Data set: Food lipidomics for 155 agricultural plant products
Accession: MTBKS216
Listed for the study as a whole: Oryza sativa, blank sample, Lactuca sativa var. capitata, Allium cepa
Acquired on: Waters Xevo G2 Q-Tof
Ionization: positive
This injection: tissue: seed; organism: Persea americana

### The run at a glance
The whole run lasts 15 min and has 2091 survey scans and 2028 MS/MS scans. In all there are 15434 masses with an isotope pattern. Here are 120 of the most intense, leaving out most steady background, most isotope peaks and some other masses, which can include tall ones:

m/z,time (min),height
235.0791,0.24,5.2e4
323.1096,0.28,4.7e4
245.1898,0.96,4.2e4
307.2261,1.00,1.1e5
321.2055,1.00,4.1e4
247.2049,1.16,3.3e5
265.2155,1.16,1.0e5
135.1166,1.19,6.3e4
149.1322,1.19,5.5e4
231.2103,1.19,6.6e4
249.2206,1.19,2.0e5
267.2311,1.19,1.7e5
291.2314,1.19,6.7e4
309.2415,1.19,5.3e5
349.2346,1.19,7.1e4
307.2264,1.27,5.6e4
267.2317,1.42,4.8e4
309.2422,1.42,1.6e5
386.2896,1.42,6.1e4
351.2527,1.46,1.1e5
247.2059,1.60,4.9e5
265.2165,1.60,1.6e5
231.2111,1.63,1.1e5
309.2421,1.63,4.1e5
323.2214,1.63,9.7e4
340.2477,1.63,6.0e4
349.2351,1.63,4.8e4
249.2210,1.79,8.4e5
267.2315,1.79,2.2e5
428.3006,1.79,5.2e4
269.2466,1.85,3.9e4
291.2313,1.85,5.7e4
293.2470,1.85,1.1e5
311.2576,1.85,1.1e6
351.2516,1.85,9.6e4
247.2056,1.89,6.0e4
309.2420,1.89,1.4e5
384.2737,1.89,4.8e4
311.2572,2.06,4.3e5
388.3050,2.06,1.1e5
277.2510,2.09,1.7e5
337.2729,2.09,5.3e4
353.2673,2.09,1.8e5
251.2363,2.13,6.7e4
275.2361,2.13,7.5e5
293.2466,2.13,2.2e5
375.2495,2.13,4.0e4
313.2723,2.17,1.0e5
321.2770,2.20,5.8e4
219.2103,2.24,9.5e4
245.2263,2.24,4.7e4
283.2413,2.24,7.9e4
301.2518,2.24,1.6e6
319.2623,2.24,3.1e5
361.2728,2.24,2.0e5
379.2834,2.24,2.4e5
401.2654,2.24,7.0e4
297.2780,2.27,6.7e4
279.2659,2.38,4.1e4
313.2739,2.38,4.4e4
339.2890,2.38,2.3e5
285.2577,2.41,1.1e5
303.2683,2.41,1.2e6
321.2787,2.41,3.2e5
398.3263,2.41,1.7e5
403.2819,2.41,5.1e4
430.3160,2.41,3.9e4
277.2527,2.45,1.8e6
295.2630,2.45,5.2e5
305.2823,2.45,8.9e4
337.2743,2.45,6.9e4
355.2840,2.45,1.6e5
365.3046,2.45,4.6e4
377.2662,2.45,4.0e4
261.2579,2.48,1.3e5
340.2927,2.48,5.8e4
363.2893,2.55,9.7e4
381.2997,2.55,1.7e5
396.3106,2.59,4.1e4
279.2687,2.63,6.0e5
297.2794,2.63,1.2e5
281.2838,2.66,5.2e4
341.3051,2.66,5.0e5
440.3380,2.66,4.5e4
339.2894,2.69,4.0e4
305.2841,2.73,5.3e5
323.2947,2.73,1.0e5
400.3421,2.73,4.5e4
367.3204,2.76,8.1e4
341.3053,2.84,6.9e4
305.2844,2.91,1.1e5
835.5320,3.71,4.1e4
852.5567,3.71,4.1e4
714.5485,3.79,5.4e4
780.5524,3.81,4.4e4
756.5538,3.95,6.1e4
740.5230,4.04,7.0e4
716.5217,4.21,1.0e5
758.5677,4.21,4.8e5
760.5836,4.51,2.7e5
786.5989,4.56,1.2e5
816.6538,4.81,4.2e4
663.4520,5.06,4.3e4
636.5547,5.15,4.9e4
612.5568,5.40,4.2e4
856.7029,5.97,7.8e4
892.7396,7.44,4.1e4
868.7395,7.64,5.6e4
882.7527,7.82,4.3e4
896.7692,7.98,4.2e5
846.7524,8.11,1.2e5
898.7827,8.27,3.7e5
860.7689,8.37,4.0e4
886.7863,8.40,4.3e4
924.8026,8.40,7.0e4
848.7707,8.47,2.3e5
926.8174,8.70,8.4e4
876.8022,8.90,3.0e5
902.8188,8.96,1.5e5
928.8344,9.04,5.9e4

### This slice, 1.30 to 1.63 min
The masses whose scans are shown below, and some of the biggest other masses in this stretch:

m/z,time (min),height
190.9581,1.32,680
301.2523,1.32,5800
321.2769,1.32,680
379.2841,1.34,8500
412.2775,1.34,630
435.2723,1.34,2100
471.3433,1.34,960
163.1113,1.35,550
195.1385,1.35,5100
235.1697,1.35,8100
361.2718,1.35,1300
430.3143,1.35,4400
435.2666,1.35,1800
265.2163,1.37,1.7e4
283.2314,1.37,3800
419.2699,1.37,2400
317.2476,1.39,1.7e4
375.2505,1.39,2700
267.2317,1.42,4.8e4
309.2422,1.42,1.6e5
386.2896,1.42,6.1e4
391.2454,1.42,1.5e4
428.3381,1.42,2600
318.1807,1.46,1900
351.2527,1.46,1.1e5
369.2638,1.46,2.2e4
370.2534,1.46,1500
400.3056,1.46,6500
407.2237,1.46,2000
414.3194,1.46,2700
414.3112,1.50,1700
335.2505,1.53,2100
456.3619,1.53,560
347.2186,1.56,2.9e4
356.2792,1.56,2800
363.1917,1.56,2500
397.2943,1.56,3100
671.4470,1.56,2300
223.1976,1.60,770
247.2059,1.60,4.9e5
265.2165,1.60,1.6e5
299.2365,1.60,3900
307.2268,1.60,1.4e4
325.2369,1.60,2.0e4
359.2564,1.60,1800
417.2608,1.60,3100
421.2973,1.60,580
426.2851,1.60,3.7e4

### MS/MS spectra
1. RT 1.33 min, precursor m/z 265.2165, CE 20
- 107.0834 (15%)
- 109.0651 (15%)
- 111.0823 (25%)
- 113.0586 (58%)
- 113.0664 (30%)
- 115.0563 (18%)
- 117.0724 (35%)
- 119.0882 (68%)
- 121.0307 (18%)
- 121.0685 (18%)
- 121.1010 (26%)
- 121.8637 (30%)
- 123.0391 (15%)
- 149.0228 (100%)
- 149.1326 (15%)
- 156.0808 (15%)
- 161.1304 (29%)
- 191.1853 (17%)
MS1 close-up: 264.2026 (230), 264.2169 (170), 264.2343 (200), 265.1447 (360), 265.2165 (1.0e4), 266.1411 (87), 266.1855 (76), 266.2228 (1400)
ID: Best ion formula, uncertain: C17H29O2+. This scan alone may not settle the call. Much of the strong signal is not assigned to this ion.

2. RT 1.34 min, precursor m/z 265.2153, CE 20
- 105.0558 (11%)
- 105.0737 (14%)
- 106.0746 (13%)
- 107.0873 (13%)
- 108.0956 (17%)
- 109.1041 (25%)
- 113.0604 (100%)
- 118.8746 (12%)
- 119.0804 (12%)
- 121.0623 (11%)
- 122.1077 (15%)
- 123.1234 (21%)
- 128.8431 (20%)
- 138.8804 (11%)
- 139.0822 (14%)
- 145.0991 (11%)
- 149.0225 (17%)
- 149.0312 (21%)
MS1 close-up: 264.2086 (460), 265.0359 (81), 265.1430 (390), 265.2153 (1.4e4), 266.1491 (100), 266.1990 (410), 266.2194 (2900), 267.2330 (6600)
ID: Best ion formula, uncertain: C17H29O2+. This scan alone may not settle the call. Much of the strong signal is not assigned to this ion.

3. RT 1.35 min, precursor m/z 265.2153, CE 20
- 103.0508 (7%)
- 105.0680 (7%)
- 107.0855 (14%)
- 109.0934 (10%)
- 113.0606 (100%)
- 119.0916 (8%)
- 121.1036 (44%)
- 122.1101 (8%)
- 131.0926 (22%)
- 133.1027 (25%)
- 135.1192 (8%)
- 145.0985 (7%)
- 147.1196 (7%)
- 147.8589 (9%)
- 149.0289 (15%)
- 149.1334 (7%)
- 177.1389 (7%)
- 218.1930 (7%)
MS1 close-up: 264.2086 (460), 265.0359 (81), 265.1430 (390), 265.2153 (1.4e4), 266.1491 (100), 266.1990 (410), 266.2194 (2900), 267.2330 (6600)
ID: Best ion formula, uncertain: C17H29O2+. This scan alone may not settle the call.
Assigned peaks:
107.0855 = C8H11+
113.0606 = C6H9O2+
149.1334 = C11H17+
Structure candidates for C17H28O2 [M+H]+, most likely first:
14% Guaiol acetate, CC(=O)OC(C)(C)C1CCC(C)C2=C(C1)C(C)CC2
3% 11-(3,3-dimethyloxiran-2-yl)-5,9-dimethylundeca-4,8-dienal, CC(=CCCC=O)CCC=C(C)CCC1OC1(C)C
83% something else

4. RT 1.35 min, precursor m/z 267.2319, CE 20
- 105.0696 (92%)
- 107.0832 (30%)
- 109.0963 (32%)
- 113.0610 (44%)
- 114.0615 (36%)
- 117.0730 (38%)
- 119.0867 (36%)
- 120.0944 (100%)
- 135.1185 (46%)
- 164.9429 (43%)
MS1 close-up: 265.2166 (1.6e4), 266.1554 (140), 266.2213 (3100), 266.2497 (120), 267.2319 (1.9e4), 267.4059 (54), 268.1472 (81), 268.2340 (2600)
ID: Ion C17H31O2+, likely [M+H]+ of C17H30O2; structure open.

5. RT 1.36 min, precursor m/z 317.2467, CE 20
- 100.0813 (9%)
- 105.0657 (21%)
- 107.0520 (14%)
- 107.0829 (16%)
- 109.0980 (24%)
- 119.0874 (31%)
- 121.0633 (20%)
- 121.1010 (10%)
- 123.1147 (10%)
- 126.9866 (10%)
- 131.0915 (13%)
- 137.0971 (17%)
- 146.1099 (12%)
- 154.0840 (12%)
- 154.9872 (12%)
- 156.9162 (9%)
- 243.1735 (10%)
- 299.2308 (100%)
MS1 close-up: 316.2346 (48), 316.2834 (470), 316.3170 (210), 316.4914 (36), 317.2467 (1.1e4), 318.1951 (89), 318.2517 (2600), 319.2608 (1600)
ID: The ion is C21H33O2+. Much of the strong signal is not assigned to this ion.

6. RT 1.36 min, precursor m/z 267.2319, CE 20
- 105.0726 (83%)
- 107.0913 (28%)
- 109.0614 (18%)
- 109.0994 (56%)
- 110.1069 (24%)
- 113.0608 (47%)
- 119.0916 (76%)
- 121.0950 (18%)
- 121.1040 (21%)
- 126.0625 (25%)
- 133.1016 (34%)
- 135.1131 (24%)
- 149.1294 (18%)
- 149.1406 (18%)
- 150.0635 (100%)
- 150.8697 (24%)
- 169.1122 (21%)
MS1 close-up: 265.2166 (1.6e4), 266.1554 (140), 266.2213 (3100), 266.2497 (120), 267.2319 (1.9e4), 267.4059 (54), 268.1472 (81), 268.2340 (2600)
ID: Best ion formula, uncertain: C17H31O2+. Much of the strong signal is not assigned to this ion.

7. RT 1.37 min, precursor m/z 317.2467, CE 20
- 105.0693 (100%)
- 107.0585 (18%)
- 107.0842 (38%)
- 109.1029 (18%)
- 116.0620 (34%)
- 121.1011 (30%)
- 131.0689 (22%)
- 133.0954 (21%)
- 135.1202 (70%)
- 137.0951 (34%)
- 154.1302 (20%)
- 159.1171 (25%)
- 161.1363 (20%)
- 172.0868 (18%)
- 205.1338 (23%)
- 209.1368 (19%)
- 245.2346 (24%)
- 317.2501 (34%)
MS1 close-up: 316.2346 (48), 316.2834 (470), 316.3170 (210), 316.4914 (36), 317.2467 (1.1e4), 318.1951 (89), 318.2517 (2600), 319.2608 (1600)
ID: The ion is C21H33O2+. Much of the strong signal is not assigned to this ion.

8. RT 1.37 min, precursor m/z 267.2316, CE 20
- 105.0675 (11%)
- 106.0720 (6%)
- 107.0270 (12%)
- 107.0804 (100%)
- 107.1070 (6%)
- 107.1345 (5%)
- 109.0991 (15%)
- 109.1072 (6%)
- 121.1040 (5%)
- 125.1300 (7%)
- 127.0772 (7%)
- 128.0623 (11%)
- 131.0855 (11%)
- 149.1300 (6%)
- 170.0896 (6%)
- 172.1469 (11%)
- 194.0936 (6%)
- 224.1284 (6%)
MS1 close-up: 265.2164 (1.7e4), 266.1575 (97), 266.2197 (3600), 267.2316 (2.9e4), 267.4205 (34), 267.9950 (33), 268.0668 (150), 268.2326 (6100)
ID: Best ion formula, uncertain: C17H31O2+. This scan alone may not settle the call. Much of the strong signal is not assigned to this ion.

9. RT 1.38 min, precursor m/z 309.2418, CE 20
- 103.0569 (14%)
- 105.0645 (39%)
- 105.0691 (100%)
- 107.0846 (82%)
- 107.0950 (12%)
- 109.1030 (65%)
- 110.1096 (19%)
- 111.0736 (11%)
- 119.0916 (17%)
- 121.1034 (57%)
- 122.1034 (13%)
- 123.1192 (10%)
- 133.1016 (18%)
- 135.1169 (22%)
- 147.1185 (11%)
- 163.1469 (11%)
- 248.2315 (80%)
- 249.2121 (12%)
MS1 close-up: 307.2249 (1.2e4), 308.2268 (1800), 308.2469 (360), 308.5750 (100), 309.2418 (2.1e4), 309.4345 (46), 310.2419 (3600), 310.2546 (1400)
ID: Best ion formula, uncertain: C19H33O3+. Much of the strong signal is not assigned to this ion.

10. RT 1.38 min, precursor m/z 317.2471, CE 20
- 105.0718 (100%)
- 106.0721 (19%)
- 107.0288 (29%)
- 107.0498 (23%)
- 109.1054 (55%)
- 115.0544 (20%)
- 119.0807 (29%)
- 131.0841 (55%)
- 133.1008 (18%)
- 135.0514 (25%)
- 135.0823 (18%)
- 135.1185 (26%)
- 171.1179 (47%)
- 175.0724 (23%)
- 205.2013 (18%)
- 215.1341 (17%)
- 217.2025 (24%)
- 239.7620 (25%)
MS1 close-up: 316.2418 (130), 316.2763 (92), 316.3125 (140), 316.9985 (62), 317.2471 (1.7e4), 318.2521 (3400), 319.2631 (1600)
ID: The ion is C21H33O2+. Much of the strong signal is not assigned to this ion.

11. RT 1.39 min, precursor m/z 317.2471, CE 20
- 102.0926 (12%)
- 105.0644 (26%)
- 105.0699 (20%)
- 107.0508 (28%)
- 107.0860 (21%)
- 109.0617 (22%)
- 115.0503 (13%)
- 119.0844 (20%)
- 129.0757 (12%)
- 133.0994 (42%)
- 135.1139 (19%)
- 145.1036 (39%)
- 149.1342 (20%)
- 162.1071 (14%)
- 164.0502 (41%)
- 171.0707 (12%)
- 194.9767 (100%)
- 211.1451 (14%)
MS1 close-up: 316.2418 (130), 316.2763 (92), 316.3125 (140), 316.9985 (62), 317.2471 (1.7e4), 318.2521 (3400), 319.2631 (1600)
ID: Best ion formula, uncertain: C21H33O2+. Much of the strong signal is not assigned to this ion.

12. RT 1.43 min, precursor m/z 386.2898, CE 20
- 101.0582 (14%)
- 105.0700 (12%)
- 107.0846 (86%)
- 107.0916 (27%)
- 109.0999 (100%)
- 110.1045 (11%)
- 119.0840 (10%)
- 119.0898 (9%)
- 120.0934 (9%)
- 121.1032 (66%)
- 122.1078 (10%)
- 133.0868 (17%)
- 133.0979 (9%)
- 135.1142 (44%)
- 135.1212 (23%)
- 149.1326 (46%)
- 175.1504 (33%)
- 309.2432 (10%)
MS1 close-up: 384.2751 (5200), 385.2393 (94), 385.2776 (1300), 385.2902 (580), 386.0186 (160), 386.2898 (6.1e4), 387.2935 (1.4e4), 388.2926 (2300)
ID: Best ion formula, uncertain: C21H40NO5+. This scan alone may not settle the call.

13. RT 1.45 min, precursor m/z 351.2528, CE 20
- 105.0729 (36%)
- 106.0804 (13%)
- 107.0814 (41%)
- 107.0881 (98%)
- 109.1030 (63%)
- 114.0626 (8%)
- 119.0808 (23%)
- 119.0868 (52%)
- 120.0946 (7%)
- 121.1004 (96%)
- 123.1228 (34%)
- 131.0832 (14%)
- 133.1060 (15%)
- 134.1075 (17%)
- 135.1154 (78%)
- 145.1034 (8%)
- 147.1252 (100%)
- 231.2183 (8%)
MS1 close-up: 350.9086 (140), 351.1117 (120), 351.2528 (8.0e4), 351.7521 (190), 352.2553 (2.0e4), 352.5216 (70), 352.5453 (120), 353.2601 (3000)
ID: Best ion formula, uncertain: C21H35O4+. Much of the strong signal is not assigned to this ion.

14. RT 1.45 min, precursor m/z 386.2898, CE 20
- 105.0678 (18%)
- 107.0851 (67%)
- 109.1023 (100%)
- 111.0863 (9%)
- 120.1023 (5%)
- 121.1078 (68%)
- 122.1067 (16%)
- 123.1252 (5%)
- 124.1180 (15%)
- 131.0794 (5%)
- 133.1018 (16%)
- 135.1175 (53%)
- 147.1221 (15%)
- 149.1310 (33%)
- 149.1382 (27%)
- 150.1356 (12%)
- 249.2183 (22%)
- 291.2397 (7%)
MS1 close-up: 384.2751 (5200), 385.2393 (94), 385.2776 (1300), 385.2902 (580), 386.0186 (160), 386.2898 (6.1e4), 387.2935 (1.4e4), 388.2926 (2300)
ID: The ion is C21H40NO5+.
Assigned peaks:
107.0851 = C8H11+
109.1023 = C8H13+
133.1018 = C10H13+

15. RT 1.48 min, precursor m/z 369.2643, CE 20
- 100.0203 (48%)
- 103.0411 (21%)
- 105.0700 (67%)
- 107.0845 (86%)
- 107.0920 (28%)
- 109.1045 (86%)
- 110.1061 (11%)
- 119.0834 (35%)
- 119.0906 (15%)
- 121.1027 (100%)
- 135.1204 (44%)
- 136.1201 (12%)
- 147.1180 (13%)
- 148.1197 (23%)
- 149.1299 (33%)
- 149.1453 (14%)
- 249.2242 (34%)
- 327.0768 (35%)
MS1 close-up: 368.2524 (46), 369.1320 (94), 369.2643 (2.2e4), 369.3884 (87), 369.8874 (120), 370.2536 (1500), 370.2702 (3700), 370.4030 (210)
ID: The ion is C21H37O5+. Much of the strong signal is not assigned to this ion.

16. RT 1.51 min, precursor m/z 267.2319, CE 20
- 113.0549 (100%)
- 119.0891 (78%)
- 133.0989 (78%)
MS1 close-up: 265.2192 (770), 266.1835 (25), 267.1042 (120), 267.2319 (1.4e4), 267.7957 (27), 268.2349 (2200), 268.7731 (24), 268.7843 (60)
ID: Best ion formula, uncertain: C17H31O2+. Much of the strong signal is not assigned to this ion.

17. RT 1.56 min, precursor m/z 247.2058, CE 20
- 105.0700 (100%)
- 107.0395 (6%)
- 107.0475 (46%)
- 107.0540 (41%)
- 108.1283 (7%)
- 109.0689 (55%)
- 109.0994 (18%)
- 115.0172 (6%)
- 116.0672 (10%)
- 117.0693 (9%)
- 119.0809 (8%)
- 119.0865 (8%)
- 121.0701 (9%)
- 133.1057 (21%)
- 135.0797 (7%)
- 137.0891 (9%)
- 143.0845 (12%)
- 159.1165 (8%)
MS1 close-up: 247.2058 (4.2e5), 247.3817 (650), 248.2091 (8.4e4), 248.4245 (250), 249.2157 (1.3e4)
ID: Best ion formula, uncertain: C17H27O+. Much of the strong signal is not assigned to this ion.

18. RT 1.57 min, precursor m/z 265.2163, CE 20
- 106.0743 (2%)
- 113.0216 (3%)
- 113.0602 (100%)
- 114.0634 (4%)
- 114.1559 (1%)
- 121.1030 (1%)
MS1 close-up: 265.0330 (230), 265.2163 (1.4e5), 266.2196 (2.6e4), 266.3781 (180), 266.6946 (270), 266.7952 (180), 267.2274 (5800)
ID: Best ion formula, uncertain: C17H29O2+.
Assigned peaks:
113.0602 = C6H9O2+

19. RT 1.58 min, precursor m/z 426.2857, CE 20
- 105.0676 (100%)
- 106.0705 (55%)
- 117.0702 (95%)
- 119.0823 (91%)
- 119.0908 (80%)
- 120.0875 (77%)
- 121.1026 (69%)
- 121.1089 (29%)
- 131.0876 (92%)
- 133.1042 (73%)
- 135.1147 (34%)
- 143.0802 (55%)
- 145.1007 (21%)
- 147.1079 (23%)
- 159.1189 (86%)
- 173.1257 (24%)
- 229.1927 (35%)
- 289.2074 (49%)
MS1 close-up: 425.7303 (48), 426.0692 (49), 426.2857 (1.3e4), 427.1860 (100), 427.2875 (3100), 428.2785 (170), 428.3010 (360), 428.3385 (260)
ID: Best ion formula, uncertain: C23H40NO6+. Much of the strong signal is not assigned to this ion.

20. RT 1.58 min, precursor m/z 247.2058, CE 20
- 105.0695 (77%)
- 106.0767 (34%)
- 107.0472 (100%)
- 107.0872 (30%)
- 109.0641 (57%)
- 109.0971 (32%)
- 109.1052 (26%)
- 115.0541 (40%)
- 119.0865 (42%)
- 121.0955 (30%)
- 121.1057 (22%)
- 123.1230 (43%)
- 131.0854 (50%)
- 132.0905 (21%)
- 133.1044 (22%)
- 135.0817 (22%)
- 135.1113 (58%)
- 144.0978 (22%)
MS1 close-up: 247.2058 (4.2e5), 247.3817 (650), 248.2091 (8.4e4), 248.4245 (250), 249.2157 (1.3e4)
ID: The ion is C17H27O+. This scan alone may not settle the call. Much of the strong signal is not assigned to this ion.

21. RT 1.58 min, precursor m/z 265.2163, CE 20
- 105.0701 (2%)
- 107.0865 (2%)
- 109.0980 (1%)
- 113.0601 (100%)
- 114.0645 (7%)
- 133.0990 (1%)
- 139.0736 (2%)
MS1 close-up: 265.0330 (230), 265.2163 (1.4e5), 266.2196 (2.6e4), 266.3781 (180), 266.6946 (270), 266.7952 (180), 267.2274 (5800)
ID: Best ion formula, uncertain: C17H29O2+.
Assigned peaks:
113.0601 = C6H9O2+

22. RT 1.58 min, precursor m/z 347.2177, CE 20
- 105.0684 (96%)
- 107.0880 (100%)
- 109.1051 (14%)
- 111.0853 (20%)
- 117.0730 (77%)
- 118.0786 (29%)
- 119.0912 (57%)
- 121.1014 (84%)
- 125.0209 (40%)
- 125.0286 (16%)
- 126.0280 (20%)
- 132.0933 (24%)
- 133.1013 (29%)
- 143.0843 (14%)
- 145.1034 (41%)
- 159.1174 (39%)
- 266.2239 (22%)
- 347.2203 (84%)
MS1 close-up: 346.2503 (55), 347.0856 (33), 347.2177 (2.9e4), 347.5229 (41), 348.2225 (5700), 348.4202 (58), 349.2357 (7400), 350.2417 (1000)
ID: Small ions: 159.1174 C12H15+, 133.1013 C10H13+.

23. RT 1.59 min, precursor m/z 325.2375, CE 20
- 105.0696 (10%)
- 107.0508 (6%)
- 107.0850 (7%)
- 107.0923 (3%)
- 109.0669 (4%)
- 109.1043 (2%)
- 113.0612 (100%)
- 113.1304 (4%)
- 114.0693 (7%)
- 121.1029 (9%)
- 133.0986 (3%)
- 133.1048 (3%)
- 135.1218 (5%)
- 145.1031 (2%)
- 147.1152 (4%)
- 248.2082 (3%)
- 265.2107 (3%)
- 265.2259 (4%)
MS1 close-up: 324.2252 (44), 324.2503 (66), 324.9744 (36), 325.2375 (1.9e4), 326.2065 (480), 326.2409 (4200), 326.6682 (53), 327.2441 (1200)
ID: Small ions: 107.0850 C8H11+, 105.0696 C8H9+.

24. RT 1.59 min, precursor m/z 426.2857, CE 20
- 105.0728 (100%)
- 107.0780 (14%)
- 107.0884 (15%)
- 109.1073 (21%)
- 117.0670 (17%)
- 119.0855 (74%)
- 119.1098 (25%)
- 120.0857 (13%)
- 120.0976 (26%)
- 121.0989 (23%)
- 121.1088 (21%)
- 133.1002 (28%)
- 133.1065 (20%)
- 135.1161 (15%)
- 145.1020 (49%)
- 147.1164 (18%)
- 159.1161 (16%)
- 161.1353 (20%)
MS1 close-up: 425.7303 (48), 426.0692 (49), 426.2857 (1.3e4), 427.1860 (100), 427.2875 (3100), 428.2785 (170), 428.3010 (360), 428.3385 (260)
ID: Best ion formula, uncertain: C23H40NO6+. Much of the strong signal is not assigned to this ion.

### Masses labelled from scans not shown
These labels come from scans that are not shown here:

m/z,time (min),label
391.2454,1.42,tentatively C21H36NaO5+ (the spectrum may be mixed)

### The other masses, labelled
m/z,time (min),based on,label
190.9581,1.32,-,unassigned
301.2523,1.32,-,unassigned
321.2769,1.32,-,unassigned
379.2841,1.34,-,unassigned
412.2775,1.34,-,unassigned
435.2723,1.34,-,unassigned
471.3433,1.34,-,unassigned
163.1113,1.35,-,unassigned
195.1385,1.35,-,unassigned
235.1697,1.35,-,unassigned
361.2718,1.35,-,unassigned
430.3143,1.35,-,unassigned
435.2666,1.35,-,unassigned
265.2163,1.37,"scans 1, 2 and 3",tentatively C17H29O2+ (the spectrum may be mixed)
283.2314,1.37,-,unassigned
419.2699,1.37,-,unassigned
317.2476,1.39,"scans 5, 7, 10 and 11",probably C21H33O2+ (the spectrum may be mixed)
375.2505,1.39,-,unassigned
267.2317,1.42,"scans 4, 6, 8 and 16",probably C17H30O2 [M+H]+
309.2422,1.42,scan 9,tentatively C19H33O3+ (the spectrum may be mixed)
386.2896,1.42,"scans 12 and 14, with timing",probably [M+NH4]+ of the molecule that gives 391.2454 (tentatively C21H36O5)
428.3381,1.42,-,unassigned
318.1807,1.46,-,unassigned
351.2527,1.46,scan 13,tentatively C21H35O4+ (the spectrum may be mixed)
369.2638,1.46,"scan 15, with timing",probably [M+H]+ of the molecule that gives 391.2454 (tentatively C21H36O5)
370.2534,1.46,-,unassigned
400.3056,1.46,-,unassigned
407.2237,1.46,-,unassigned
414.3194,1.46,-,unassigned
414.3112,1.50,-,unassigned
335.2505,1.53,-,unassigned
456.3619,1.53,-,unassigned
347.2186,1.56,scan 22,unassigned
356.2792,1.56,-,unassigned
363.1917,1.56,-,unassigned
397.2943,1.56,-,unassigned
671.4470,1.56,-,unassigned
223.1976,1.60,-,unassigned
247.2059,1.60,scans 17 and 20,"tentatively C17H27O+ (the spectrum may be mixed), in a PEG-type series, so probably a contaminant"
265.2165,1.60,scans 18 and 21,tentatively C17H29O2+
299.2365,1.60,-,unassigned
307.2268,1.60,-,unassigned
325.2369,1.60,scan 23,unassigned
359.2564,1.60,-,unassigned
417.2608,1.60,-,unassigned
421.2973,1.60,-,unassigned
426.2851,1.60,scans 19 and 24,tentatively C23H40NO6+ (the spectrum may be mixed)

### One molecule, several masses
- At 1.42 min, 3 masses probably come from one molecule, C21H36O5: 391.2454 [M+Na]+, 369.2638 [M+H]+ and 386.2896 [M+NH4]+.